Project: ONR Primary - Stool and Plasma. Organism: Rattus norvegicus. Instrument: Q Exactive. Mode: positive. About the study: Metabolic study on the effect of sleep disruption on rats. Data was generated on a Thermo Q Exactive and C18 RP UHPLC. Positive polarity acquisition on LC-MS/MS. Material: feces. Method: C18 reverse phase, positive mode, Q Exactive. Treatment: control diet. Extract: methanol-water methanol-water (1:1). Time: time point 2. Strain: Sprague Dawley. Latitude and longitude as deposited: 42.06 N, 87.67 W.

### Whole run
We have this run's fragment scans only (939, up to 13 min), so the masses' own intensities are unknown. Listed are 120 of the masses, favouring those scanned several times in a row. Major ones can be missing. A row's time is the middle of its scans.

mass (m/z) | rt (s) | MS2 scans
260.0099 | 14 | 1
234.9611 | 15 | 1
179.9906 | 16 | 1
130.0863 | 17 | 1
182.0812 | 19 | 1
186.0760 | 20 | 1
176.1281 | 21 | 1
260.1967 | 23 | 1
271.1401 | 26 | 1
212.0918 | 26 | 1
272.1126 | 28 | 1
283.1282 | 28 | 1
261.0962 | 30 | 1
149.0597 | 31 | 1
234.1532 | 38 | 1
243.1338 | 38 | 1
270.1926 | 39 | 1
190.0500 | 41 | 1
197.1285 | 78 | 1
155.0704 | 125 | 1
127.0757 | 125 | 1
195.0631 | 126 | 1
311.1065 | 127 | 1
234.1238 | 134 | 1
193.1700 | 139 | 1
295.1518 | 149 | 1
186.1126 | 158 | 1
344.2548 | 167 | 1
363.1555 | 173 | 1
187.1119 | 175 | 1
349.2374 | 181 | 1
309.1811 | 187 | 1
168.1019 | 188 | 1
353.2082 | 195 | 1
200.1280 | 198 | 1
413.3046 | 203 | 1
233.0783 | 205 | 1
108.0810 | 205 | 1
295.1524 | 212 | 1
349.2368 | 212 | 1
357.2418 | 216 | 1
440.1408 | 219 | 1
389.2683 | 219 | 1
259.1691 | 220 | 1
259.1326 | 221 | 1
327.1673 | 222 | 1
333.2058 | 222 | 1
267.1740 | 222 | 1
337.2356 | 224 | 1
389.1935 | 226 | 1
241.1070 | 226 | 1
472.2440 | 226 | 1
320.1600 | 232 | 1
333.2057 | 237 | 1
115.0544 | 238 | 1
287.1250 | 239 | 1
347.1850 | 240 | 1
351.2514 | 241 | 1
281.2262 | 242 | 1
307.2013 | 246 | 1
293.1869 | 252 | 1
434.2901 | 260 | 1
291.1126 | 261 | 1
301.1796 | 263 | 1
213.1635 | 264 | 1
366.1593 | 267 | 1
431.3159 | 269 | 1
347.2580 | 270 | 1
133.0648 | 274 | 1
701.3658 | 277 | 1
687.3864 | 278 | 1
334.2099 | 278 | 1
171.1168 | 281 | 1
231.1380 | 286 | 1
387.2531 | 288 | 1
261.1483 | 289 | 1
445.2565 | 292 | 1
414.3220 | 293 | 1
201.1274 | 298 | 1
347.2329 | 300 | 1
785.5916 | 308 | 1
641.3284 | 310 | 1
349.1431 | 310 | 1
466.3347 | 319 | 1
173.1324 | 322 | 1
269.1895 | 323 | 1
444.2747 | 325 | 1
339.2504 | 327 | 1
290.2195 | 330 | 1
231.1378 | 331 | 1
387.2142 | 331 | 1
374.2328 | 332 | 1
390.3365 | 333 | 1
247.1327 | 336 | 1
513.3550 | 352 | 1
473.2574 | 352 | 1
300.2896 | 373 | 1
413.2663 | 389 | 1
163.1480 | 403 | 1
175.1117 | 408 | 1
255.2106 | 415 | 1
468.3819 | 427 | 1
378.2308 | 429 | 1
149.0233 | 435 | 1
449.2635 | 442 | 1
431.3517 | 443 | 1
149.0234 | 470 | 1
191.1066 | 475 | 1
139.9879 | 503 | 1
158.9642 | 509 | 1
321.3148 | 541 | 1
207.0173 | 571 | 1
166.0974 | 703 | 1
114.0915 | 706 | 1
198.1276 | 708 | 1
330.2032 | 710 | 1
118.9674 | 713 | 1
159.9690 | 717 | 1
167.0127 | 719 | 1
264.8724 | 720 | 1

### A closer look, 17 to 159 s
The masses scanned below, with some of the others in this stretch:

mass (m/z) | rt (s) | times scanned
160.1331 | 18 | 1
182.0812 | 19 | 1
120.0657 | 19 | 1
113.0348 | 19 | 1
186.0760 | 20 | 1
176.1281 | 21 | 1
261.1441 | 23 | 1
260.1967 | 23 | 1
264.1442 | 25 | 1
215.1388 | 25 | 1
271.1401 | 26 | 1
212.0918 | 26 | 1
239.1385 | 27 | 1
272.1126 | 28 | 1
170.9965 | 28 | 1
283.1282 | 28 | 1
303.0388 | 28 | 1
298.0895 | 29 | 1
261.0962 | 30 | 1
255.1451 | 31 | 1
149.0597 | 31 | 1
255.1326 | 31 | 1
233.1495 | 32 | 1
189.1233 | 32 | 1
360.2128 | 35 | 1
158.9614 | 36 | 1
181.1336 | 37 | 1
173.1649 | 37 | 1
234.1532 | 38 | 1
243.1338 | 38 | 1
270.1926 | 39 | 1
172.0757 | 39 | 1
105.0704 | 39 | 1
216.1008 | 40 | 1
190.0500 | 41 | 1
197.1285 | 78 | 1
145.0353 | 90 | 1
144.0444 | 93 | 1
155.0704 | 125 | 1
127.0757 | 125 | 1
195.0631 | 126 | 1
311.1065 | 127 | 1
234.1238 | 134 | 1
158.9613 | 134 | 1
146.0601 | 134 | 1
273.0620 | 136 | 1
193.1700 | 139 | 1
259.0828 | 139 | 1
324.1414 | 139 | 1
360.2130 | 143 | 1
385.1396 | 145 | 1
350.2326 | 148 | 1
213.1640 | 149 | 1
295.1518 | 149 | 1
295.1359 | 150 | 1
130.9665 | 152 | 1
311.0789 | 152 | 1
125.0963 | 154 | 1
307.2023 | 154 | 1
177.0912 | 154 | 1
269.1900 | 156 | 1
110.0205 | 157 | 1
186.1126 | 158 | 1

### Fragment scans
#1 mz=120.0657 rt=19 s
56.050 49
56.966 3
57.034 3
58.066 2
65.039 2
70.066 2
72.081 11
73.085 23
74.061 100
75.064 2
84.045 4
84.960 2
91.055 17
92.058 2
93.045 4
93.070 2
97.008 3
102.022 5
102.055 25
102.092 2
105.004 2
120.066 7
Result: Ion C4H10NO3+, likely [M+H]+ of C4H9NO3; structure open. (p = 0.96). Likely class: Carboxylic acids and derivatives.
Annotated peaks:
  56.050: C3H6N+ loss of CH2O2 + H2O
  74.061: C3H8NO+ loss of CH2O2
  84.045: C4H6NO+ loss of 2 H2O
  102.055: C4H8NO2+ loss of H2O
  120.066: C4H10NO3+ precursor
Structure candidates for C4H9NO3 [M+H]+, most likely first:
  threonine, CC(O)C(N)C(=O)O 0.15
  other 0.85

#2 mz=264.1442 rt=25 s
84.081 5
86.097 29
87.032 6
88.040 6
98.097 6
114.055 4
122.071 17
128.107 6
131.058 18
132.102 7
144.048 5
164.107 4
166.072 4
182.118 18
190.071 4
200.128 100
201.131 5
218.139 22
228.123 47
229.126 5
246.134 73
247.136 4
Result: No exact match. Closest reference: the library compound, CC(C)(C)C(N)C(=O)OCC(=O)C(O)C(O)C(O)CO ([M+H]+ 294.1547), shifted by -30.0106 (-CH2O). 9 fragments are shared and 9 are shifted. That gives C11H21NO6 ([M+H]+). The scaffold is a hypothesis.
Annotated peaks:
  84.081: C5H10N+
  86.097: C5H12N+
  98.097: C6H12N+
  128.107: C7H14NO+
  132.102: C6H14NO2+
  164.107: C10H14NO+
  182.118: C10H16NO2+
  200.128: C10H18NO3+ loss of CH2O2 + H2O
  218.139: C10H20NO4+ loss of CH2O2
  228.123: C11H18NO4+ loss of 2 H2O
  246.134: C11H20NO5+ loss of H2O

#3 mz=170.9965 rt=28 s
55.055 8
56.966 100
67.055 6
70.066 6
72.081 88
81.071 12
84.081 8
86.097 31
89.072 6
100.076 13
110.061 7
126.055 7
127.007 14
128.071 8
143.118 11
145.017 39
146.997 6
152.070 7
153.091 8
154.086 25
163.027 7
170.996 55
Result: Mass differences fit CO2 to 127.007.

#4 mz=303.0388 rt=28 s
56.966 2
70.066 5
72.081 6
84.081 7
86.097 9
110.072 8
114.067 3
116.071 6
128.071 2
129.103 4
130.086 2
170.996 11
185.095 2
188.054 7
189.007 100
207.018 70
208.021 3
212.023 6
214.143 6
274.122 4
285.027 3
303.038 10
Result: Mass differences fit C5H8O4 to 170.996. Fragments with one fitting formula: 116.071 C5H10NO2+, 110.072 C5H8N3+, 86.097 C5H12N+.

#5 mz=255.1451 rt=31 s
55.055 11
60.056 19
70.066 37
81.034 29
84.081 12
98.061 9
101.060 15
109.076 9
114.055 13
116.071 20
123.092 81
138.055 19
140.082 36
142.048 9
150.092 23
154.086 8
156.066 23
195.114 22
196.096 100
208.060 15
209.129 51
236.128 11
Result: Ion C11H19N4O3+, likely [M+H]+ of C11H18N4O3; structure open. (p = 0.77).
Annotated peaks:
  55.055: C4H7+
  70.066: C4H8N+
  81.034: C5H5O+
  84.081: C5H10N+
  98.061: C5H8NO+
  101.060: C5H9O2+
  109.076: C6H9N2+
  114.055: C5H8NO2+
  116.071: C5H10NO2+
  123.092: C7H11N2+
  138.055: C7H8NO2+
  140.082: C6H10N3O+
  150.092: C9H12NO+
  154.086: C8H12NO2+
  156.066: C7H10NO3+ loss of C4H9N3
  195.114: C10H15N2O2+ loss of CH4N2O
  196.096: C8H12N4O2+•

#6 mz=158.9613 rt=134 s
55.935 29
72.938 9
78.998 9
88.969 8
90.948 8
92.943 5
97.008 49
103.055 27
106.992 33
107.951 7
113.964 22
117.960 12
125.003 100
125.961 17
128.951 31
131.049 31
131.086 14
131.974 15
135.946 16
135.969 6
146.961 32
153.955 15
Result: Likely salt cluster ion. (p = 0.80)

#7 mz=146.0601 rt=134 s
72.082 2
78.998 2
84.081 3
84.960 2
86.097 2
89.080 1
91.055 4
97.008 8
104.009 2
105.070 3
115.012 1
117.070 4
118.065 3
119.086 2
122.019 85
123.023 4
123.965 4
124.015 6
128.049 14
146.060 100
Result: Ion formula C9H8NO+; adduct and structure open.

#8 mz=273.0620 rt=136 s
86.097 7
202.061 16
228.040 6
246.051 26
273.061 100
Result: Best ion formula, uncertain: C12H9N4O4+. A better scan would help confirm this. (p = 0.76).
Annotated peaks:
  202.061: C10H8N3O2+ loss of C2HNO2
  228.040: C11H6N3O3+ loss of CH3NO
  246.051: C11H8N3O4+ loss of HCN
  273.061: C12H9N4O4+ precursor
Structure candidates for C12H8N4O4 [M+H]+, most likely first:
  10-methyl-2,4-dioxobenzo[g]pteridine-7-carboxylic acid, Cn1c2nc(=O)[nH]c(=O)c-2nc2cc(C(=O)O)ccc21 0.07
  8-methyl-2,4-dioxo-1H-benzo[g]pteridine-7-carboxylic acid, Cc1cc2nc3[nH]c(=O)[nH]c(=O)c3nc2cc1C(=O)O 0.04
  7-methyl-2,4-dioxo-1H-benzo[g]pteridine-8-carboxylic acid, Cc1cc2nc3c(=O)[nH]c(=O)[nH]c3nc2cc1C(=O)O 0.03
  other 0.86

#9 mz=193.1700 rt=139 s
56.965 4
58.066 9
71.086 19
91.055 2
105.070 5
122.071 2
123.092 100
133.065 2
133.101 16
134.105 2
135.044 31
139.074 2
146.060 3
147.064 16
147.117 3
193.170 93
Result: Best ion formula, uncertain: C12H21N2+. (p = 0.88).
Annotated peaks:
  58.066: C3H8N+
  71.086: C5H11+
  105.070: C8H9+ loss of C4H12N2
  123.092: C7H11N2+ loss of C5H10
  133.101: C10H13+ loss of C2H8N2
  193.170: C12H21N2+ precursor

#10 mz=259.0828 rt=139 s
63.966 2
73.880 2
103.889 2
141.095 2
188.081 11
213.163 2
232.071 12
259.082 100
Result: Ion C12H11N4O3+, likely [M+H]+ of C12H10N4O3; structure open. A better scan would help confirm this. (p = 0.91).
Annotated peaks:
  188.081: C10H10N3O+ loss of C2HNO2
  232.071: C11H10N3O3+ loss of HCN
  259.082: C12H11N4O3+ precursor
Structure candidates for C12H10N4O3 [M+H]+, most likely first:
  8-methoxy-7-methyl-1H-benzo[g]pteridine-2,4-dione, COc1cc2nc3[nH]c(=O)[nH]c(=O)c3nc2cc1C 0.09
  11-hydroxylumichrome, Cc1cc2nc3[nH]c(=O)[nH]c(=O)c3nc2cc1CO 0.06
  other 0.85

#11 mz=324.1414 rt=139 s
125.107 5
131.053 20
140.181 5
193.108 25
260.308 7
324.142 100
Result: Best ion formula, uncertain: C20H22NOS+.

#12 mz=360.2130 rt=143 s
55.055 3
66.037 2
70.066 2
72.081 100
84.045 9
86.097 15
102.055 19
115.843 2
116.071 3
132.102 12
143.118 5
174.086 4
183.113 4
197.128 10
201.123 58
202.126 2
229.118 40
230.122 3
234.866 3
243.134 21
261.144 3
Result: Ion C16H30N3O6+, likely [M+H]+ of C16H29N3O6; structure open. (p = 0.96).
Annotated peaks:
  72.081: C4H10N+
  84.045: C4H6NO+
  86.097: C5H12N+
  102.055: C4H8NO2+
  132.102: C6H14NO2+
  143.118: C7H15N2O+
  183.113: C9H15N2O2+
  197.128: C10H17N2O2+
  201.123: C9H17N2O3+
  229.118: C10H17N2O4+
  243.134: C11H19N2O4+
Structure candidates for C16H29N3O6 [M+H]+, most likely first:
  Val-Glu-Ile, CCC(C)C(NC(=O)C(CCC(=O)O)NC(=O)C(N)C(C)C)C(=O)O 0.07
  Glu-Val-Ile, CCC(C)C(NC(=O)C(NC(=O)C(N)CCC(=O)O)C(C)C)C(=O)O 0.03
  other 0.90

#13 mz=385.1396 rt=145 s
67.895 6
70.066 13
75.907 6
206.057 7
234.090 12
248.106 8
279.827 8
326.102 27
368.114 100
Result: Best ion formula, uncertain: C20H21N2O6+. (p = 0.63).
Annotated peaks:
  70.066: C4H8N+
  326.102: C18H16NO5+ loss of C2H5NO
  368.114: C20H18NO6+ loss of NH3

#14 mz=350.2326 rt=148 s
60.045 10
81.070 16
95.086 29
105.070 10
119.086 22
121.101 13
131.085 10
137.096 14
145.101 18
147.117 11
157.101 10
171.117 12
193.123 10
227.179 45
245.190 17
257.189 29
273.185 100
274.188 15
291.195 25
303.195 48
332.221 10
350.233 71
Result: Ion formula C20H32NO4+; adduct and structure open. (p = 0.99).
Annotated peaks:
  60.045: C2H6NO+
  81.070: C6H9+
  95.086: C7H11+
  105.070: C8H9+
  119.086: C9H11+
  121.101: C9H13+
  131.085: C10H11+
  137.096: C9H13O+
  145.101: C11H13+
  147.117: C11H15+
  157.101: C12H13+
  171.117: C13H15+
  193.123: C12H17O2+
  227.179: C17H23+
  245.190: C17H25O+
  273.185: C18H25O2+ loss of C2H7NO2
  291.195: C18H27O3+ loss of C2H5NO
  303.195: C19H27O3+ loss of CH5NO
  332.221: C20H30NO3+ loss of H2O
  350.233: C20H32NO4+ precursor

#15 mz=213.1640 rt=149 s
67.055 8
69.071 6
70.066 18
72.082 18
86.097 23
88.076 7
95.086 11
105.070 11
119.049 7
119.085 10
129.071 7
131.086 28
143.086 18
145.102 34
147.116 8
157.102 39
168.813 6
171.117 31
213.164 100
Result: Mass differences fit C3H6 to 171.117, C4H8 to 157.102, C5H8 to 145.102. Fragments with one fitting formula: 171.117 C13H15+, 157.102 C12H13+, 145.102 C11H13+, 143.086 C11H11+, 131.086 C10H11+, 119.085 C9H11+, 105.070 C8H9+, 95.086 C7H11+.

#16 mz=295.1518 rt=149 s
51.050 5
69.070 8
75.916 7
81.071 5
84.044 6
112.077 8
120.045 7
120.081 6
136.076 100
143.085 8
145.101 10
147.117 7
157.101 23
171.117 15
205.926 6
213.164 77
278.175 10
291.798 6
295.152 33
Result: Best ion formula, uncertain: C14H24NaO5+. This ion alone may not settle the call. Some main peaks are unassigned, so the spectrum may be mixed.

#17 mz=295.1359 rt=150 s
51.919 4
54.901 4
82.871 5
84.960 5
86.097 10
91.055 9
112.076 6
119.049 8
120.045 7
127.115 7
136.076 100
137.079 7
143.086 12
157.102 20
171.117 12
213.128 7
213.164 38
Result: Fragments with one fitting formula: 171.117 C13H15+, 157.102 C12H13+, 143.086 C11H11+, 136.076 C8H10NO+, 112.076 C6H10NO+, 86.097 C5H12N+. Possible markers: 136.076 (tyrosine immonium).

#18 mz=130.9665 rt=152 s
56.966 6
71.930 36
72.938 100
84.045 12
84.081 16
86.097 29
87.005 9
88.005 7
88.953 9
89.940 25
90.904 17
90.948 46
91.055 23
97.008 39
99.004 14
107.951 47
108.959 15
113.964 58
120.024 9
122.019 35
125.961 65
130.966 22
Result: Likely iron adduct ion: FeC2H5NO2+. (p = 0.97)

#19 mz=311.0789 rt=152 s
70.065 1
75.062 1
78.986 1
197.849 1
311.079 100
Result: Best ion formula, uncertain: C15H16KN2O3+. This ion alone may not settle the call.

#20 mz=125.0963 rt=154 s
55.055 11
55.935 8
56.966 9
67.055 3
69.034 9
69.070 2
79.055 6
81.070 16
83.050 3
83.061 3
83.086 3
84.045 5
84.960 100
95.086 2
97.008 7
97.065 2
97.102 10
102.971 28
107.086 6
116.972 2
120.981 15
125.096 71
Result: Ion C8H13O+, likely [M+H]+ of C8H12O; structure open. Some main peaks are unassigned, so the spectrum may be mixed.

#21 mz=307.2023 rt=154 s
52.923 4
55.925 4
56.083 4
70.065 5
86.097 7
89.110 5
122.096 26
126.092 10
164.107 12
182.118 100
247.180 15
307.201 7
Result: Best ion formula, uncertain: C17H27N2O3+. (p = 0.51).
Annotated peaks:
  70.065: C4H8N+
  86.097: C5H12N+
  122.096: C8H12N+
  126.092: C7H12NO+
  164.107: C10H14NO+
  182.118: C10H16NO2+
  307.201: C17H27N2O3+ precursor

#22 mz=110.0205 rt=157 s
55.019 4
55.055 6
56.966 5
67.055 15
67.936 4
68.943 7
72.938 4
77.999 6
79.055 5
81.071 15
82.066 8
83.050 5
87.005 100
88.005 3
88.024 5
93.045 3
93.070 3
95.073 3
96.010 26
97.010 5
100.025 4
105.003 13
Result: Likely inorganic or metal-containing ion. A better scan would help confirm this. (p = 0.90)

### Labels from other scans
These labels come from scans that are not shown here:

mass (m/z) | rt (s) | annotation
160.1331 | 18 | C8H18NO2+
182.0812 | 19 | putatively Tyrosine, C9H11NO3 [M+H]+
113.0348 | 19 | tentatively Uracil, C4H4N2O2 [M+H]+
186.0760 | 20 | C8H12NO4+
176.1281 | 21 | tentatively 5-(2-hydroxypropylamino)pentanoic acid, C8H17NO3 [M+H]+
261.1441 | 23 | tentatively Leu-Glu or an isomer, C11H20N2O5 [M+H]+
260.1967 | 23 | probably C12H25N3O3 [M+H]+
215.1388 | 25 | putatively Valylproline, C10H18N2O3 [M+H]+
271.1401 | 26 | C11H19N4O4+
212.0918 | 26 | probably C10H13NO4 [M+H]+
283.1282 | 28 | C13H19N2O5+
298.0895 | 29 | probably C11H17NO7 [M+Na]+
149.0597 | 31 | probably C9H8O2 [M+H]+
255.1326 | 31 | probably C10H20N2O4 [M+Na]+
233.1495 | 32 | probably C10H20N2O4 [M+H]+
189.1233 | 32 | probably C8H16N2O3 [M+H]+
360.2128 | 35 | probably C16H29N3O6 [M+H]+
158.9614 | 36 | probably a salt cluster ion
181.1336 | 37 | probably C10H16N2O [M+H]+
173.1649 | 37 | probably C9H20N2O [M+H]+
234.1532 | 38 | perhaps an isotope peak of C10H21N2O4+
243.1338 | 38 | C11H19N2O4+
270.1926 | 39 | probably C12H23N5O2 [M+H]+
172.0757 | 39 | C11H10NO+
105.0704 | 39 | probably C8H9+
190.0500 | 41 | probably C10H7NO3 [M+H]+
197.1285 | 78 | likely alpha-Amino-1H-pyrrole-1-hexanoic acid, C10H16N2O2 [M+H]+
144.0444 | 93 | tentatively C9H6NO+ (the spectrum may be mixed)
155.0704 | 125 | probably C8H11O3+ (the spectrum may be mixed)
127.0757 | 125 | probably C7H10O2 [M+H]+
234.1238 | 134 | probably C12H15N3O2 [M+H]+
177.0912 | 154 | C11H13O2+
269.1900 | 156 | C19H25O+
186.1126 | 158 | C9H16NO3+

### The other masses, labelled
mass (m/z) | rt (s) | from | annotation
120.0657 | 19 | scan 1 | probably C4H9NO3 [M+H]+
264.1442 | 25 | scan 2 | probably C11H21NO6 [M+H]+
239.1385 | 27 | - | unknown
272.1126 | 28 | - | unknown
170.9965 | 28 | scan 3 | unknown
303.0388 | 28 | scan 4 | unknown
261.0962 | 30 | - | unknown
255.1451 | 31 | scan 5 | probably C11H18N4O3 [M+H]+
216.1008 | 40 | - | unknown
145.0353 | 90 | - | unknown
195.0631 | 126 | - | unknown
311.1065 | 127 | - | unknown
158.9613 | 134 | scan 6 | probably a salt cluster ion
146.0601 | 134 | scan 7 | probably C9H8NO+
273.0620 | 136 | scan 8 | tentatively C12H9N4O4+
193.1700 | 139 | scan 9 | tentatively C12H21N2+
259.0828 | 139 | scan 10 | probably C12H10N4O3 [M+H]+
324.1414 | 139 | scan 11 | tentatively C20H22NOS+
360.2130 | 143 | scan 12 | probably C16H29N3O6 [M+H]+
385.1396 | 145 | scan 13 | tentatively C20H21N2O6+
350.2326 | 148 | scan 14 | C20H32NO4+
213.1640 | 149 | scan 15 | unknown
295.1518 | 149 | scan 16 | tentatively C14H24NaO5+ (the spectrum may be mixed)
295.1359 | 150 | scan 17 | unknown
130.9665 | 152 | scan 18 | probably an iron adduct ion
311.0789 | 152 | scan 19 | tentatively C15H16KN2O3+
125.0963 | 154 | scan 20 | probably C8H12O [M+H]+ (the spectrum may be mixed)
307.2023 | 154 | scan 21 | tentatively C17H27N2O3+
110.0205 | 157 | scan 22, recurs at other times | probably an inorganic or metal-containing ion (perhaps background, or a peak's tail)